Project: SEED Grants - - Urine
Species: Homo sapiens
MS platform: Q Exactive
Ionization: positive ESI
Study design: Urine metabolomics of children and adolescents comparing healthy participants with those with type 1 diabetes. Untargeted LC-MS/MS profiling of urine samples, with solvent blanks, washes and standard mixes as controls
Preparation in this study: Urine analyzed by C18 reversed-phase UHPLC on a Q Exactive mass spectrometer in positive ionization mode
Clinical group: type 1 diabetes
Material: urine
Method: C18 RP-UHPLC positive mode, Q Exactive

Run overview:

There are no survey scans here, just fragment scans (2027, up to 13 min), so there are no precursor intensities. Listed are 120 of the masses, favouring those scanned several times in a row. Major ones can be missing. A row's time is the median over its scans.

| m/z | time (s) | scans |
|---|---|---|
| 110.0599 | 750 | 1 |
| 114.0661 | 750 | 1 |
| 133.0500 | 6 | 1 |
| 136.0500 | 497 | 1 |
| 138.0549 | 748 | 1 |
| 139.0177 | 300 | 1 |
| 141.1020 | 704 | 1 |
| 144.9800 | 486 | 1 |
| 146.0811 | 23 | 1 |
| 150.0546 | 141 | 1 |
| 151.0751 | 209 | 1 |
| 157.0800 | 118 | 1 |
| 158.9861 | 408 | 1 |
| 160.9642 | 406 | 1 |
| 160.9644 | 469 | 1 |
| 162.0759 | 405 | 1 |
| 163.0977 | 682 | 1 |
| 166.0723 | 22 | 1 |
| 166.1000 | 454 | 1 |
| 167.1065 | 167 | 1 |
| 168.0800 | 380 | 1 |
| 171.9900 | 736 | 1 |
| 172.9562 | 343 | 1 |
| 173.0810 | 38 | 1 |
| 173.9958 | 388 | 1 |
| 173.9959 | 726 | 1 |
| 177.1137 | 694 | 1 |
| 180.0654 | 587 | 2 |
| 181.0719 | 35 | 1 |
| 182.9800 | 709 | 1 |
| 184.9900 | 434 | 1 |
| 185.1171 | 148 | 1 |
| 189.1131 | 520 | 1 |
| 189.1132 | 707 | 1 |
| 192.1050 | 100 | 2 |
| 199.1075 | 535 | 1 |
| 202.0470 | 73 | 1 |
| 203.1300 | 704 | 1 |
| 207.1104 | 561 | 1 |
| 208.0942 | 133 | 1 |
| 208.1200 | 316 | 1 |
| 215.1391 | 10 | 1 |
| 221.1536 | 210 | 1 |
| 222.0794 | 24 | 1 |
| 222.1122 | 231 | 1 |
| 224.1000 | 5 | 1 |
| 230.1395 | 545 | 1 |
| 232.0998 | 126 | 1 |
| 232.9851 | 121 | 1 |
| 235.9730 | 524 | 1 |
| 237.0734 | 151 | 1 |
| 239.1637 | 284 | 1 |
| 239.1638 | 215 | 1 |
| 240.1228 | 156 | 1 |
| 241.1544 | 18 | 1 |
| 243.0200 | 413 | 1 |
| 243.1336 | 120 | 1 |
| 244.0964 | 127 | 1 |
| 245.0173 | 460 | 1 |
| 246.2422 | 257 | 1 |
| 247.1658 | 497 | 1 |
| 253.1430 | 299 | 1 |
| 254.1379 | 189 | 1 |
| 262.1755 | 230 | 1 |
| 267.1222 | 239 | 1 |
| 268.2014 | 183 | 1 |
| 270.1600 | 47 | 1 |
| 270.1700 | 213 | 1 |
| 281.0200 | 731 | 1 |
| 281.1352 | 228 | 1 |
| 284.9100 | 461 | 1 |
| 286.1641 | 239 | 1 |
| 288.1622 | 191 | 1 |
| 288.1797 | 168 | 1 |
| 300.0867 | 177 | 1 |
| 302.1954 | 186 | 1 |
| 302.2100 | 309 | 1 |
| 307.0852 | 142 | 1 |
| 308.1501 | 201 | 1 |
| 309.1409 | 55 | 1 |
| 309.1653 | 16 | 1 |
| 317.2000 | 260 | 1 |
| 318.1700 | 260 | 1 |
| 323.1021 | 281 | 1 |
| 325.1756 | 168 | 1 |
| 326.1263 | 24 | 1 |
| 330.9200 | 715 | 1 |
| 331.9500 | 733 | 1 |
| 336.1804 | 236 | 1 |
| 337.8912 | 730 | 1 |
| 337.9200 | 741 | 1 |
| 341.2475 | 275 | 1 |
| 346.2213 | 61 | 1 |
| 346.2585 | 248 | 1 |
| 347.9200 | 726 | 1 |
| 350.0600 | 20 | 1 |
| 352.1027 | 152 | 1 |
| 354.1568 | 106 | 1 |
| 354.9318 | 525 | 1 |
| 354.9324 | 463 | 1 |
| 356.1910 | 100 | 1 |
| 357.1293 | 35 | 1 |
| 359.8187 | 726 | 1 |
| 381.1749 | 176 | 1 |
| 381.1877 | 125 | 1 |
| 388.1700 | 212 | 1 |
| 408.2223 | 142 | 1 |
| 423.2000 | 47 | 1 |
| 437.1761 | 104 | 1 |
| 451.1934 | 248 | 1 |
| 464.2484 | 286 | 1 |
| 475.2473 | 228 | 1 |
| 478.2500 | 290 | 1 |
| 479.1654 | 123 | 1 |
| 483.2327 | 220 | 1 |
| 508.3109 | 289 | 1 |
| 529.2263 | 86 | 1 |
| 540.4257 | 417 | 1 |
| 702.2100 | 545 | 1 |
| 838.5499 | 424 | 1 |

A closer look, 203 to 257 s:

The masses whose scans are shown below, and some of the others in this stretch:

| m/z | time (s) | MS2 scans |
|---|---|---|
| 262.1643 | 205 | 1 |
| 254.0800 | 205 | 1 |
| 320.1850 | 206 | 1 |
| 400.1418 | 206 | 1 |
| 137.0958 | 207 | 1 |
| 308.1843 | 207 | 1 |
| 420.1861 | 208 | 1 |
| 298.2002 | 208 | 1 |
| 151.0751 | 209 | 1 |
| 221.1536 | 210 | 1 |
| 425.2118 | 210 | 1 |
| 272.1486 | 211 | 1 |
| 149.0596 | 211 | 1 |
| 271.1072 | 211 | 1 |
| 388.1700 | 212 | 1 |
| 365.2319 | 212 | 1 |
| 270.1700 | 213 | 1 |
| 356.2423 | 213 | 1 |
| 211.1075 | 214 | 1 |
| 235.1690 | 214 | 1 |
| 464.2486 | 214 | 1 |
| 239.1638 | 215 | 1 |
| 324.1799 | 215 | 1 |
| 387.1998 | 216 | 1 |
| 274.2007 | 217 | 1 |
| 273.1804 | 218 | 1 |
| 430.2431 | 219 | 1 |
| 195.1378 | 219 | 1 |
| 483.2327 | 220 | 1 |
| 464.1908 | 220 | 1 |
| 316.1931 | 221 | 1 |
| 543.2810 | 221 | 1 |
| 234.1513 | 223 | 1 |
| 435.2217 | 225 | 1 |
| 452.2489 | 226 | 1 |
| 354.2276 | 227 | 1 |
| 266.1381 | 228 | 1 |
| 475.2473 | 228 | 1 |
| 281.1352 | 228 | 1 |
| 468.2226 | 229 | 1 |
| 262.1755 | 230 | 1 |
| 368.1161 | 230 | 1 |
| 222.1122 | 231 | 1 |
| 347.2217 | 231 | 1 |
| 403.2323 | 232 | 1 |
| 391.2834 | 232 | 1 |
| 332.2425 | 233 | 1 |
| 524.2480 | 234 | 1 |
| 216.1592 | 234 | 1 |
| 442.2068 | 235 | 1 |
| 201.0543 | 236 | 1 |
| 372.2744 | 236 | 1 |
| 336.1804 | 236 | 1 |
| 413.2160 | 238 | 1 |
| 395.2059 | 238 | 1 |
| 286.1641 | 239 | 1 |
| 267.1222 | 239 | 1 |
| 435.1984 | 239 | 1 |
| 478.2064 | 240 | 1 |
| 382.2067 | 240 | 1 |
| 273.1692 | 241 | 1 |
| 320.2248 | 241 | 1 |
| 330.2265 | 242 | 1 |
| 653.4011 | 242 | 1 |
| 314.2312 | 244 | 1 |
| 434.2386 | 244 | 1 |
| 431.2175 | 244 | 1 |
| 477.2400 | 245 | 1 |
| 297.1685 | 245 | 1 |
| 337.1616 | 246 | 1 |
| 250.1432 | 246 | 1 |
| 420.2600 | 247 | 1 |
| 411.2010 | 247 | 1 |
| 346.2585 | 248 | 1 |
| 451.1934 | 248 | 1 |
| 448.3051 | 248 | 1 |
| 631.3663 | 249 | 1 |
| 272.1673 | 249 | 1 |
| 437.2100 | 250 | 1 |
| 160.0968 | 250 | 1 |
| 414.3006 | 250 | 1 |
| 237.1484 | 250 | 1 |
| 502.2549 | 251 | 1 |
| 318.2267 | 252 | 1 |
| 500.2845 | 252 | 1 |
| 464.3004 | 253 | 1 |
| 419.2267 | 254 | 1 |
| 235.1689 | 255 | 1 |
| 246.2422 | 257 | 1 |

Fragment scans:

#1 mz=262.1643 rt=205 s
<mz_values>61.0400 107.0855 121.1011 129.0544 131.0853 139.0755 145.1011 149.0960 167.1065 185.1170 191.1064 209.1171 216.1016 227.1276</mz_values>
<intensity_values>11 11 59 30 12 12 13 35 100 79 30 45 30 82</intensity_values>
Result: C12H24NO5+; most likely C12H20O5 as [M+NH4]+. No structure assigned. Confidence 0.99.
Fragment ions: 107.0855 C8H11+; 121.1011 C9H13+; 129.0544 C6H9O3+; 131.0853 C10H11+; 139.0755 C8H11O2+; 145.1011 C11H13+; 149.0960 C10H13O+; 167.1065 C10H15O2+; 185.1170 C10H17O3+ (loss of C2H7NO2); 191.1064 C12H15O2+; 209.1171 C12H17O3+ (loss of 2 H2O + NH3); 227.1276 C12H19O4+ (loss of H2O + NH3)

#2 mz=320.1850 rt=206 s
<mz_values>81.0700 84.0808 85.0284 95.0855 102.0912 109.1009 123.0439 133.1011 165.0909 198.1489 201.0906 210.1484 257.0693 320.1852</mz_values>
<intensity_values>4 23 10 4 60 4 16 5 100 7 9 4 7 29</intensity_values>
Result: C18H26NO4+; most likely C18H25NO4 as [M+H]+. No structure assigned. Confidence 0.95.
Fragment ions: 81.0700 C6H9+; 84.0808 C5H10N+; 85.0284 C4H5O2+; 95.0855 C7H11+; 102.0912 C5H12NO+; 109.1009 C8H13+; 123.0439 C7H7O2+; 133.1011 C10H13+; 165.0909 C10H13O2+; 198.1489 C11H20NO2+; 201.0906 C13H13O2+; 210.1484 C12H20NO2+; 320.1852 C18H26NO4+ (precursor)

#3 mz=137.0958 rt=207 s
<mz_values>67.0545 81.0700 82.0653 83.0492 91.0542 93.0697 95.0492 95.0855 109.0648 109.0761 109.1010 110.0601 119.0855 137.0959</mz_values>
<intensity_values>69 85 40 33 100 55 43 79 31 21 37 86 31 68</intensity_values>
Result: Ion formula C9H13O+; adduct and structure open. Confidence 1.00.
Fragment ions: 67.0545 C5H7+ (loss of C4H6O); 81.0700 C6H9+ (loss of C3H4O); 83.0492 C5H7O+ (loss of C4H6); 91.0542 C7H7+ (loss of C2H6O); 93.0697 C7H9+ (loss of C2H4O); 95.0492 C6H7O+ (loss of C3H6); 95.0855 C7H11+ (loss of C2H2O); 109.0648 C7H9O+ (loss of C2H4); 109.1010 C8H13+ (loss of CO); 119.0855 C9H11+ (loss of H2O); 137.0959 C9H13O+ (precursor)

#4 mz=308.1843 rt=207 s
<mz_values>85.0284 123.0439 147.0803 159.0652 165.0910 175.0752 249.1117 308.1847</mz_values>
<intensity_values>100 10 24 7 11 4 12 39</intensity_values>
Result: Ion formula C17H26NO4+; adduct and structure open. Confidence 1.00.
Fragment ions: 85.0284 C4H5O2+; 123.0439 C7H7O2+; 147.0803 C10H11O+; 159.0652 C7H11O4+; 165.0910 C10H13O2+; 175.0752 C11H11O2+; 249.1117 C14H17O4+ (loss of C3H9N); 308.1847 C17H26NO4+ (precursor)

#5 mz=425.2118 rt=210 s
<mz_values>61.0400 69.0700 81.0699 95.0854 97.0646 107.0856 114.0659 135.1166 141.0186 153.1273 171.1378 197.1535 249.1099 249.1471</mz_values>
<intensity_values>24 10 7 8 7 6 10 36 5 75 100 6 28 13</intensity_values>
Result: Small ions: 171.1378 C10H19O2+, 153.1273 C10H17O+, 141.0186 C6H5O4+, 135.1166 C10H15+, 114.0659 C4H8N3O+, 107.0856 C8H11+, 97.0646 C6H9O+, 95.0854 C7H11+, 81.0699 C6H9+, 69.0700 C5H9+.

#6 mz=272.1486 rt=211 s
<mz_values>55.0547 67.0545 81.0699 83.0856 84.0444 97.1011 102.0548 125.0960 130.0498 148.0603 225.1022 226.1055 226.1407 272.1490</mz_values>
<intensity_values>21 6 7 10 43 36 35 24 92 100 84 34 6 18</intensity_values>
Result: Ion formula C13H22NO5+; adduct and structure open. Confidence 0.99. Class: Carboxylic acids and derivatives.
Fragment ions: 55.0547 C4H7+; 67.0545 C5H7+; 81.0699 C6H9+; 83.0856 C6H11+; 84.0444 C4H6NO+; 97.1011 C7H13+; 102.0548 C4H8NO2+; 125.0960 C8H13O+; 130.0498 C5H8NO3+; 148.0603 C5H10NO4+; 272.1490 C13H22NO5+ (precursor)

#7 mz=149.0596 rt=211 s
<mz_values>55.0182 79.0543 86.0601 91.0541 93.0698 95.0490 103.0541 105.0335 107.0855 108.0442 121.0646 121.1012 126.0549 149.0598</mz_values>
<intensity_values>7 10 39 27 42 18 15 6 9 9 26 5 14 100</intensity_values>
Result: Ion formula C9H9O2+; adduct and structure open. Confidence 0.99.
Fragment ions: 55.0182 C3H3O+ (loss of C6H6O); 79.0543 C6H7+ (loss of C3H2O2); 91.0541 C7H7+ (loss of C2H2O2); 93.0698 C7H9+ (loss of C2O2); 95.0490 C6H7O+ (loss of C3H2O); 103.0541 C8H7+ (loss of CH2O2); 105.0335 C7H5O+ (loss of C2H4O); 121.0646 C8H9O+ (loss of CO); 149.0598 C9H9O2+ (precursor)

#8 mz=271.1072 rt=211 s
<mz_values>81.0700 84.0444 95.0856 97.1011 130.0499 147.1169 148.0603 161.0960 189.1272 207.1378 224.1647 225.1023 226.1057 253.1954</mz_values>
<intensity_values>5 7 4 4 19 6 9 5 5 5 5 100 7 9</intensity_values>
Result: C15H15N2O3+; most likely C15H14N2O3 as [M+H]+. No structure assigned. Confidence 0.76.
Fragment ions: 81.0700 C6H9+; 84.0444 C4H6NO+; 95.0856 C7H11+; 130.0499 C5H8NO3+; 161.0960 C11H13O+; 225.1023 C14H13N2O+ (loss of CH2O2)

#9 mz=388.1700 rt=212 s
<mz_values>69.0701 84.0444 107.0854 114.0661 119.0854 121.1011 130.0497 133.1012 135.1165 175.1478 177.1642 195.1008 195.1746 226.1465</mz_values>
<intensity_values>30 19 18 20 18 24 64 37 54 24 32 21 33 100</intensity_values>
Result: Small ions: 135.1165 C10H15+, 133.1012 C10H13+, 130.0497 C5H8NO3+, 121.1011 C9H13+, 119.0854 C9H11+, 114.0661 C4H8N3O+, 107.0854 C8H11+, 84.0444 C4H6NO+, 69.0701 C5H9+. Ranked ion formulas (unconfirmed): C16H26N3O8+, score 0.12.

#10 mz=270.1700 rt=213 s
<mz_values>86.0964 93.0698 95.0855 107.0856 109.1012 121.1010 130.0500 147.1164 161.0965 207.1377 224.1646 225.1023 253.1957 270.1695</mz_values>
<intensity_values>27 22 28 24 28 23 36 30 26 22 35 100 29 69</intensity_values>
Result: Ion formula probably C14H24NO4+. This ion alone may not settle the call. Confidence 0.74.
Fragment ions: 93.0698 C7H9+; 95.0855 C7H11+; 107.0856 C8H11+; 109.1012 C8H13+; 121.1010 C9H13+; 147.1164 C11H15+; 161.0965 C11H13O+; 207.1377 C13H19O2+ (loss of CH5NO2); 224.1646 C13H22NO2+ (loss of CH2O2); 270.1695 C14H24NO4+ (precursor)

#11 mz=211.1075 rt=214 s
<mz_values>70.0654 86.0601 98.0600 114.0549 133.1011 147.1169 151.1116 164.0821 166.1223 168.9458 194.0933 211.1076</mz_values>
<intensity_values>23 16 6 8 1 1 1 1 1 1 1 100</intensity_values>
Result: Tentatively Cyclic-Pro-hyp, O=C1C2CC(O)CN2C(=O)C2CCCN12 or a related isomer (C10H14N2O3, [M+H]+). Confidence 0.60.
Fragment ions: 70.0654 C4H8N+; 86.0601 C4H8NO+; 98.0600 C5H8NO+; 114.0549 C5H8NO2+ (loss of C5H7NO); 211.1076 C10H15N2O3+ (precursor)

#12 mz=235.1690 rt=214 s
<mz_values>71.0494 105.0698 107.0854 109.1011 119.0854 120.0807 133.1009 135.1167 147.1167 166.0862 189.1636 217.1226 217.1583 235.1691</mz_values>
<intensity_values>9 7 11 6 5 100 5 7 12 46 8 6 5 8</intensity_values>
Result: Small ions: 147.1167 C11H15+, 135.1167 C10H15+, 133.1009 C10H13+, 119.0854 C9H11+, 109.1011 C8H13+, 107.0854 C8H11+, 105.0698 C8H9+, 71.0494 C4H7O+.

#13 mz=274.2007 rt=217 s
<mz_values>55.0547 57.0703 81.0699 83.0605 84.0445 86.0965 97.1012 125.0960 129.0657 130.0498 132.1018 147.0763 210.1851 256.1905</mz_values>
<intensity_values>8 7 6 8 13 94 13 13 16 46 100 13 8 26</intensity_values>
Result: C14H28NO4+; most likely C14H27NO4 as [M+H]+. No structure assigned. Confidence 0.99.
Fragment ions: 55.0547 C4H7+; 57.0703 C4H9+; 81.0699 C6H9+; 84.0445 C4H6NO+; 86.0965 C5H12N+; 97.1012 C7H13+; 125.0960 C8H13O+; 130.0498 C5H8NO3+; 132.1018 C6H14NO2+; 210.1851 C13H24NO+ (loss of CH2O2 + H2O); 256.1905 C14H26NO3+ (loss of H2O)
Ranked candidates for C14H27NO4 [M+H]+: CCCCCC(O)CC(=O)NC(CC(C)C)C(=O)O (in silico) (13%); CC(C)CC(NC(=O)CCCCCC(C)O)C(=O)O (in silico) (3%); not listed (84%)

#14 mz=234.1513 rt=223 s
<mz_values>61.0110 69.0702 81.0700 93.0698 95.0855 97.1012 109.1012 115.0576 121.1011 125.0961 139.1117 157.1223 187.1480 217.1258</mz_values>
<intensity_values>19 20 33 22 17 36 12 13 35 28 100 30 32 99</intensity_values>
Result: Ion formula probably C11H24NO2S+. Confidence 0.56.
Fragment ions: 61.0110 C2H5S+; 69.0702 C5H9+; 81.0700 C6H9+; 93.0698 C7H9+; 95.0855 C7H11+; 97.1012 C7H13+; 109.1012 C8H13+; 115.0576 C6H11S+; 121.1011 C9H13+; 125.0961 C8H13O+; 139.1117 C9H15O+; 157.1223 C9H17O2+ (loss of C2H7NS); 217.1258 C11H21O2S+ (loss of NH3)

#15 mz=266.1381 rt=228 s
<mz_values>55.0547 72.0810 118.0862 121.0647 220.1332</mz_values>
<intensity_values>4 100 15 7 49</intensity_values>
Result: Ion formula C14H20NO4+; adduct and structure open. Confidence 0.99. Class: Carboxylic acids and derivatives.
Fragment ions: 55.0547 C4H7+; 72.0810 C4H10N+; 118.0862 C5H12NO2+; 121.0647 C8H9O+; 220.1332 C13H18NO2+ (loss of CH2O2)

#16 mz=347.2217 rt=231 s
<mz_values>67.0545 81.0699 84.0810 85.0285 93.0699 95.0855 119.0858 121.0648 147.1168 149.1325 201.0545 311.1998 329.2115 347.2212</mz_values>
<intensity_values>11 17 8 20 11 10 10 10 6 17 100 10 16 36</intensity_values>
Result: Ion formula probably C21H31O4+. Confidence 0.63.
Fragment ions: 67.0545 C5H7+; 81.0699 C6H9+; 85.0285 C4H5O2+; 93.0699 C7H9+; 95.0855 C7H11+; 119.0858 C9H11+; 121.0648 C8H9O+; 147.1168 C11H15+; 149.1325 C11H17+; 311.1998 C21H27O2+ (loss of 2 H2O); 329.2115 C21H29O3+ (loss of H2O); 347.2212 C21H31O4+ (precursor)

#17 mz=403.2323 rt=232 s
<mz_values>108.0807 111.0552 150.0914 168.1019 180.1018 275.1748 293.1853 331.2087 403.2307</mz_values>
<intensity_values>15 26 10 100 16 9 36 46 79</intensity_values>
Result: Small ions: 150.0914 C9H12NO+, 111.0552 C5H7N2O+, 108.0807 C7H10N+.

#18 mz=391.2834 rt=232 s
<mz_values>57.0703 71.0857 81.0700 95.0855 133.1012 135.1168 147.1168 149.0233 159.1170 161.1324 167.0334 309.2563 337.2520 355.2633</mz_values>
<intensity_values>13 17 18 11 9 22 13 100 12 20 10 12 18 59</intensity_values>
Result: Ion formula C24H39O4+; adduct and structure open. Confidence 0.99.
Fragment ions: 57.0703 C4H9+; 71.0857 C5H11+; 81.0700 C6H9+; 95.0855 C7H11+; 133.1012 C10H13+; 135.1168 C10H15+; 147.1168 C11H15+; 149.0233 C8H5O3+; 159.1170 C12H15+; 161.1324 C12H17+; 167.0334 C8H7O4+; 309.2563 C23H33+; 337.2520 C24H33O+ (loss of 3 H2O); 355.2633 C24H35O2+ (loss of 2 H2O)

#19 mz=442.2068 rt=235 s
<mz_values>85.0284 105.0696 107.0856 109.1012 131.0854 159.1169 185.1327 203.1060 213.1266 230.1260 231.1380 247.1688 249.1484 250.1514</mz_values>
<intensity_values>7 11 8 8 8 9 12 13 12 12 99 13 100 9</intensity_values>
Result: C21H32NO9+; most likely C21H28O9 as [M+NH4]+. No structure assigned. Confidence 0.96.
Fragment ions: 85.0284 C4H5O2+; 105.0696 C8H9+; 107.0856 C8H11+; 109.1012 C8H13+; 131.0854 C10H11+; 159.1169 C12H15+; 185.1327 C14H17+; 203.1060 C13H15O2+; 213.1266 C15H17O+; 231.1380 C15H19O2+; 247.1688 C16H23O2+; 249.1484 C15H21O3+

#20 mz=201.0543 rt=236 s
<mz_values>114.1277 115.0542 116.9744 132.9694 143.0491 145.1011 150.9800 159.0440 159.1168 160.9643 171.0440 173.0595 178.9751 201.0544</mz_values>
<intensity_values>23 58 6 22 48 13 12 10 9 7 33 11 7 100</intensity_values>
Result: Ion formula C12H9O3+; adduct and structure open. Confidence 1.00.
Fragment ions: 115.0542 C9H7+ (loss of C3H2O3); 143.0491 C10H7O+ (loss of C2H2O2); 159.0440 C10H7O2+ (loss of C2H2O); 171.0440 C11H7O2+ (loss of CH2O); 173.0595 C11H9O2+ (loss of CO); 201.0544 C12H9O3+ (precursor)

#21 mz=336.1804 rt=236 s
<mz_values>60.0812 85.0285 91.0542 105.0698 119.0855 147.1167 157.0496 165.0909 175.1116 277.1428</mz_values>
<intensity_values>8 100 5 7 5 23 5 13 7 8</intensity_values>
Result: Ion formula C18H26NO5+; adduct and structure open. Confidence 1.00.
Fragment ions: 60.0812 C3H10N+; 85.0285 C4H5O2+; 91.0542 C7H7+; 105.0698 C8H9+; 119.0855 C9H11+; 147.1167 C11H15+; 157.0496 C7H9O4+; 165.0909 C10H13O2+; 175.1116 C12H15O+; 277.1428 C16H21O4+ (loss of C2H5NO)

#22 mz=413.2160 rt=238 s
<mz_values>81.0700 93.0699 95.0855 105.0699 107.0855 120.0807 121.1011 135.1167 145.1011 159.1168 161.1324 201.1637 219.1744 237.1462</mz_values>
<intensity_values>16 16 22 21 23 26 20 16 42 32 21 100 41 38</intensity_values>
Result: C21H33O8+ fits the precursor's mass; [M+H]+ of C21H32O8. Structure not assigned.
Fragment ions: 81.0700 C6H9+; 93.0699 C7H9+; 95.0855 C7H11+; 105.0699 C8H9+; 107.0855 C8H11+; 121.1011 C9H13+; 135.1167 C10H15+; 145.1011 C11H13+; 159.1168 C12H15+; 161.1324 C12H17+; 201.1637 C15H21+; 219.1744 C15H23O+

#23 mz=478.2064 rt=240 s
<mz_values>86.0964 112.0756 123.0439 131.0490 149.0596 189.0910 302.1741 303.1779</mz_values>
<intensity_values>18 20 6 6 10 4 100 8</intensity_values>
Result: C24H32NO9+; most likely C24H31NO9 as [M+H]+. No structure assigned. Confidence 0.92.
Fragment ions: 86.0964 C5H12N+; 112.0756 C6H10NO+; 123.0439 C7H7O2+; 131.0490 C9H7O+; 149.0596 C9H9O2+; 189.0910 C12H13O2+; 302.1741 C18H24NO3+

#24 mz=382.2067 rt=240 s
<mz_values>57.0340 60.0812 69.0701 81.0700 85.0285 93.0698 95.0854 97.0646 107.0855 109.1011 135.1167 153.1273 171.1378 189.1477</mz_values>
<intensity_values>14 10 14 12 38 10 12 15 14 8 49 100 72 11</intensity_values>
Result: C16H32NO9+; most likely C16H28O9 as [M+NH4]+. No structure assigned. Confidence 0.98.
Fragment ions: 57.0340 C3H5O+; 69.0701 C5H9+; 81.0700 C6H9+; 85.0285 C4H5O2+; 93.0698 C7H9+; 95.0854 C7H11+; 97.0646 C6H9O+; 107.0855 C8H11+; 109.1011 C8H13+; 135.1167 C10H15+; 153.1273 C10H17O+; 171.1378 C10H19O2+; 189.1477 C10H21O3+

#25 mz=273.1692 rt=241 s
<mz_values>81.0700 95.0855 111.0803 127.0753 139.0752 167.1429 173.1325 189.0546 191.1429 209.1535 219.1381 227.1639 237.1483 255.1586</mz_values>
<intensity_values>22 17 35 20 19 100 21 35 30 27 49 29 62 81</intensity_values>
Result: C14H25O5+; most likely C14H24O5 as [M+H]+. No structure assigned. Confidence 0.95.
Fragment ions: 81.0700 C6H9+; 95.0855 C7H11+; 111.0803 C7H11O+; 127.0753 C7H11O2+; 139.0752 C8H11O2+; 167.1429 C11H19O+; 173.1325 C13H17+; 191.1429 C13H19O+; 209.1535 C13H21O2+ (loss of CH2O2 + H2O); 219.1381 C14H19O2+ (loss of 3 H2O); 227.1639 C13H23O3+ (loss of CH2O2); 237.1483 C14H21O3+ (loss of 2 H2O); 255.1586 C14H23O4+ (loss of H2O)
Ranked candidates for C14H24O5 [M+H]+: 3-oxotetradecanedioic acid, O=C(O)CCCCCCCCCCC(=O)CC(=O)O (12%); not listed (88%)

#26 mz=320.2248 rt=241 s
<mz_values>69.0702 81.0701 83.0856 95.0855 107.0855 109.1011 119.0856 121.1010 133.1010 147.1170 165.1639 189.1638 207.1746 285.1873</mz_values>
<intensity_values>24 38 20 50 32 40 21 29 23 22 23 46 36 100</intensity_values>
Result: C16H34NO3S+; most likely C16H30O3S as [M+NH4]+. No structure assigned. Confidence 0.94.
Fragment ions: 69.0702 C5H9+; 81.0701 C6H9+; 83.0856 C6H11+; 95.0855 C7H11+; 107.0855 C8H11+; 109.1011 C8H13+; 119.0856 C9H11+; 121.1010 C9H13+; 133.1010 C10H13+; 147.1170 C11H15+; 165.1639 C12H21+; 189.1638 C14H21+; 207.1746 C14H23O+; 285.1873 C16H29O2S+ (loss of H2O + NH3)

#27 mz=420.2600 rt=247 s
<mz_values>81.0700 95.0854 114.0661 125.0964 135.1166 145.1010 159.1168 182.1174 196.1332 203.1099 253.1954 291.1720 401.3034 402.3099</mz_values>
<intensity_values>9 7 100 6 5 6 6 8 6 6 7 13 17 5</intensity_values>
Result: Small ions: 159.1168 C12H15+, 145.1010 C11H13+, 135.1166 C10H15+, 125.0964 C8H13O+, 114.0661 C4H8N3O+, 95.0854 C7H11+, 81.0700 C6H9+. Ranked ion formulas (unconfirmed): C21H34N5O4+, score 0.14.

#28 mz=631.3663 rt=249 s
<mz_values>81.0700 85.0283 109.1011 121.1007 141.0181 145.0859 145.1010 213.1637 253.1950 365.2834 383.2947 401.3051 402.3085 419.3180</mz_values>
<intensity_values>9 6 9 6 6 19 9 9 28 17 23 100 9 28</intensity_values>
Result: C32H55O12+; most likely C32H54O12 as [M+H]+. No structure assigned. Confidence 0.89. Class: Steroids and steroid derivatives.
Fragment ions: 81.0700 C6H9+; 85.0283 C4H5O2+; 109.1011 C8H13+; 121.1007 C9H13+; 141.0181 C6H5O4+; 145.0859 C7H13O3+; 145.1010 C11H13+; 213.1637 C16H21+; 253.1950 C19H25+; 401.3051 C26H41O3+

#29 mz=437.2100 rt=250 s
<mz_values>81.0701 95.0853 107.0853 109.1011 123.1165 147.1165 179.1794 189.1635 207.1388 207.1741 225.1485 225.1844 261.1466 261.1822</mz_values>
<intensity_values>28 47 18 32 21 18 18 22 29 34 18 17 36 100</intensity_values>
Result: Small ions: 147.1165 C11H15+, 123.1165 C9H15+, 109.1011 C8H13+, 107.0853 C8H11+, 95.0853 C7H11+, 81.0701 C6H9+.

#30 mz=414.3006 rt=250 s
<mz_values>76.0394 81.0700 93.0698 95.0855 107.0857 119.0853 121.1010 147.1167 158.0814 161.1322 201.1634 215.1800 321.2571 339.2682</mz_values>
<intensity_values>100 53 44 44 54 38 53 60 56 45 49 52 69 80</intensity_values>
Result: Neutral formula C26H43NO5 ([M+H-2H2O]+); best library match Glycoursodeoxycholic acid, SMILES CC(CCC(=O)NCC(=O)O)C1CCC2C3C(O)CC4CC(O)CCC4(C)C3CCC12C. Could also be glycodeoxycholic acid (CC(CCC(=O)NCC(=O)O)C1CCC2C3CCC4CC(O)CCC4(C)C3CC(O)C12C).
Fragment ions: 76.0394 C2H6NO2+; 81.0700 C6H9+; 93.0698 C7H9+; 95.0855 C7H11+; 107.0857 C8H11+; 119.0853 C9H11+; 121.1010 C9H13+; 147.1167 C11H15+; 158.0814 C7H12NO3+; 161.1322 C12H17+; 201.1634 C15H21+; 215.1800 C16H23+; 321.2571 C24H33+ (loss of C2H7NO3); 339.2682 C24H35O+ (loss of C2H5NO2)

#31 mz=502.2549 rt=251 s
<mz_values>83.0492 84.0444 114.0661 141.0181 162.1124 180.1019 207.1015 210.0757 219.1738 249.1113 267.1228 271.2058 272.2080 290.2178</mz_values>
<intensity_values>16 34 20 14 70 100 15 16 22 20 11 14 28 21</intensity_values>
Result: Small ions: 162.1124 C7H16NO3+, 114.0661 C4H8N3O+, 84.0444 C4H6NO+, 83.0492 C5H7O+.

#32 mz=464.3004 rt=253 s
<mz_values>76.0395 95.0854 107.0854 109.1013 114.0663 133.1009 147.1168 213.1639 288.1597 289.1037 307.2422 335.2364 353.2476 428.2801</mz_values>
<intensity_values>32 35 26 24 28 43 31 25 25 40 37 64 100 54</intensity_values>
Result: C26H42NO6+; most likely C26H41NO6 as [M+H]+. No structure assigned. Confidence 0.92.
Fragment ions: 76.0395 C2H6NO2+; 95.0854 C7H11+; 107.0854 C8H11+; 109.1013 C8H13+; 133.1009 C10H13+; 147.1168 C11H15+; 213.1639 C16H21+; 288.1597 C17H22NO3+; 307.2422 C23H31+; 335.2364 C24H31O+; 353.2476 C24H33O2+; 428.2801 C26H38NO4+ (loss of 2 H2O)
Ranked candidates for C26H41NO6 [M+H]+: CC(CCC(=O)NCC(=O)O)C1CCC2C3C(O)CC4CC(O)CCC4(C)C3CC(=O)C12C (in silico) (10%); not listed (90%)

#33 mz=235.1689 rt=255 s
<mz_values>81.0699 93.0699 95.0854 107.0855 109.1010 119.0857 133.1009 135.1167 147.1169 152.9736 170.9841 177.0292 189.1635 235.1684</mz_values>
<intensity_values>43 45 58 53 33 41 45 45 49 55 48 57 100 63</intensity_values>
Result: Ion formula C15H23O2+; adduct and structure open. Confidence 1.00.
Fragment ions: 81.0699 C6H9+; 93.0699 C7H9+; 95.0854 C7H11+; 107.0855 C8H11+; 109.1010 C8H13+; 119.0857 C9H11+; 133.1009 C10H13+; 135.1167 C10H15+; 147.1169 C11H15+ (loss of C4H8O2); 189.1635 C14H21+ (loss of CH2O2); 235.1684 C15H23O2+ (precursor)

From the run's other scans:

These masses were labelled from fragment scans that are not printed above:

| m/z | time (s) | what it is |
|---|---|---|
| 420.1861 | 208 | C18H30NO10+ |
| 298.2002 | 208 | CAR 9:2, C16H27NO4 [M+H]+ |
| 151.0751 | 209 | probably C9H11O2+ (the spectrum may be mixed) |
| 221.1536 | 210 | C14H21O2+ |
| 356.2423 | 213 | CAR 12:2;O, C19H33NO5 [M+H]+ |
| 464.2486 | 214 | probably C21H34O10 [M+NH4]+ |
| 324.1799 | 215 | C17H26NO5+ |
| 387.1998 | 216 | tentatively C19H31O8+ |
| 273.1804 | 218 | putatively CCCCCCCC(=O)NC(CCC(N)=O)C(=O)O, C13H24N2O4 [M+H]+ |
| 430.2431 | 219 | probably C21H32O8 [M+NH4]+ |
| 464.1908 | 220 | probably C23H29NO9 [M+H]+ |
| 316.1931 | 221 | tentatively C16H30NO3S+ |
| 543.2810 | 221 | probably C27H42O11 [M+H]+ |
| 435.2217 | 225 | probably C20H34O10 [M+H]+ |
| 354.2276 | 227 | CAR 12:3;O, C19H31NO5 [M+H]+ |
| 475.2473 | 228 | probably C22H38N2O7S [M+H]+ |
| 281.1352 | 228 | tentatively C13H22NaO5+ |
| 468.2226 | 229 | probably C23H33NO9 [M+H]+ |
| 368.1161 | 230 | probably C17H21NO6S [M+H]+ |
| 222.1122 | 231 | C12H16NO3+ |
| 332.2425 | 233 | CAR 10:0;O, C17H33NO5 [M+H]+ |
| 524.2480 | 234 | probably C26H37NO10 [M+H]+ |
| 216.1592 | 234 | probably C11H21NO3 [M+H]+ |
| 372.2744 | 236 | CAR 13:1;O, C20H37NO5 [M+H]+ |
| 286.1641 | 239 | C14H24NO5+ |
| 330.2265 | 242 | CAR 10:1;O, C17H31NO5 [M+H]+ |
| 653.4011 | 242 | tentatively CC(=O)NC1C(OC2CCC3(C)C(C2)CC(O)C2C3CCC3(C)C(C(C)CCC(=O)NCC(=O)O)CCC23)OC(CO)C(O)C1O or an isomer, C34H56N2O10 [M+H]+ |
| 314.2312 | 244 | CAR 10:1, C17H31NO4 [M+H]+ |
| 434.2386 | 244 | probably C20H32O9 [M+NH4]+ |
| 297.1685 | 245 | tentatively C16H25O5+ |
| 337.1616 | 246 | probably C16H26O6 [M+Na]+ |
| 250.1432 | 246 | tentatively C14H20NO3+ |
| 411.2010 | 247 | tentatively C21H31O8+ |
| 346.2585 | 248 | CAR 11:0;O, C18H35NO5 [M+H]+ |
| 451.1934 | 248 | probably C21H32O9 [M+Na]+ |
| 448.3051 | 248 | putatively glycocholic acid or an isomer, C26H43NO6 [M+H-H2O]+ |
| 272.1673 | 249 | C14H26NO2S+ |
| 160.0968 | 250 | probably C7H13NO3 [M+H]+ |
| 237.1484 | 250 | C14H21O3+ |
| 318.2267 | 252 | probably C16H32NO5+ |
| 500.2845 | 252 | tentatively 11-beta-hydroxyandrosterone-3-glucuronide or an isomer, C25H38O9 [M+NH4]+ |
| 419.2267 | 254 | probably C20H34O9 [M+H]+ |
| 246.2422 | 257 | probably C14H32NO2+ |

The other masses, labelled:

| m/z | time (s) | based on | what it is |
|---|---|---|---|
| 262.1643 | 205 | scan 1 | probably C12H20O5 [M+NH4]+ |
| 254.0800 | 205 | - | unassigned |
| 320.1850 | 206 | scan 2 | probably C18H25NO4 [M+H]+ |
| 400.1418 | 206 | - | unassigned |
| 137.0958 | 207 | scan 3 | C9H13O+ |
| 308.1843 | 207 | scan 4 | C17H26NO4+ |
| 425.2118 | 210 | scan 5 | unassigned |
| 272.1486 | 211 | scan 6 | C13H22NO5+ |
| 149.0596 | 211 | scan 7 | C9H9O2+ |
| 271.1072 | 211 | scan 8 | probably C15H14N2O3 [M+H]+ |
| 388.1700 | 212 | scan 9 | unassigned |
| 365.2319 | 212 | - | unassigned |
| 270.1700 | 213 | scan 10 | tentatively C14H24NO4+ |
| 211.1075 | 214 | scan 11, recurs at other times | tentatively Cyclic-Pro-hyp or an isomer, C10H14N2O3 [M+H]+ (perhaps background, or a peak's tail) |
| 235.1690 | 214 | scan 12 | unassigned |
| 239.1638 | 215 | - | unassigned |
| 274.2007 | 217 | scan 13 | probably C14H27NO4 [M+H]+ |
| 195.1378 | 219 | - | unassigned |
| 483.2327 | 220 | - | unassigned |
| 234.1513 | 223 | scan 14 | tentatively C11H24NO2S+ |
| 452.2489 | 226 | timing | probably [M+NH4]+ of the molecule that gives 435.2217 (C20H34O10) |
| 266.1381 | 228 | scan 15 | C14H20NO4+ |
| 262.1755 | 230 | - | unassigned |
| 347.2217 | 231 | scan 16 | tentatively C21H31O4+ |
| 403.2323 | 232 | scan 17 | unassigned |
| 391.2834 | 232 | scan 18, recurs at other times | C24H39O4+ (perhaps background, or a peak's tail) |
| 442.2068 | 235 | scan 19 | probably C21H28O9 [M+NH4]+ |
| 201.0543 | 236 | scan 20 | C12H9O3+ |
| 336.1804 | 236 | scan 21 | C18H26NO5+ |
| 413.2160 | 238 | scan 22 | probably C21H32O8 [M+H]+ |
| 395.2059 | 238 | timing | probably [M+H-H2O]+ of the molecule that gives 413.2160 (C21H32O8) |
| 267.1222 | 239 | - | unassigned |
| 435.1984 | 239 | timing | probably [M+Na]+ of the molecule that gives 413.2160 (C21H32O8) |
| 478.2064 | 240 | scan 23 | probably C24H31NO9 [M+H]+ |
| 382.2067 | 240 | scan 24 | probably C16H28O9 [M+NH4]+ |
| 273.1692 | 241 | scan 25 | probably C14H24O5 [M+H]+ |
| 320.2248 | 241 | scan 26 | probably C16H30O3S [M+NH4]+ |
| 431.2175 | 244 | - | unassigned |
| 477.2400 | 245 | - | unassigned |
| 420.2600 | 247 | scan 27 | unassigned |
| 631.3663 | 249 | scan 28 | probably C32H54O12 [M+H]+ |
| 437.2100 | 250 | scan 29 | unassigned |
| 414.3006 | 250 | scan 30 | putatively Glycoursodeoxycholic acid or an isomer, C26H43NO5 [M+H-2H2O]+ |
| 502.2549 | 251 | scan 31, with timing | probably [M+K]+ of the molecule that gives 464.3004 (C26H41NO6) |
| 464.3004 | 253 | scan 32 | probably C26H41NO6 [M+H]+ |
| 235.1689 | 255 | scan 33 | C15H23O2+ |

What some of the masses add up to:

- At 225 s, 2 masses probably come from one molecule, C20H34O10: 435.2217 [M+H]+ and 452.2489 [M+NH4]+.
- At 238 s, 3 masses probably come from one molecule, C21H32O8: 413.2160 [M+H]+, 435.1984 [M+Na]+ and 395.2059 [M+H-H2O]+.
- At 253 s, 2 masses probably come from one molecule, C26H41NO6: 464.3004 [M+H]+ and 502.2549 [M+K]+.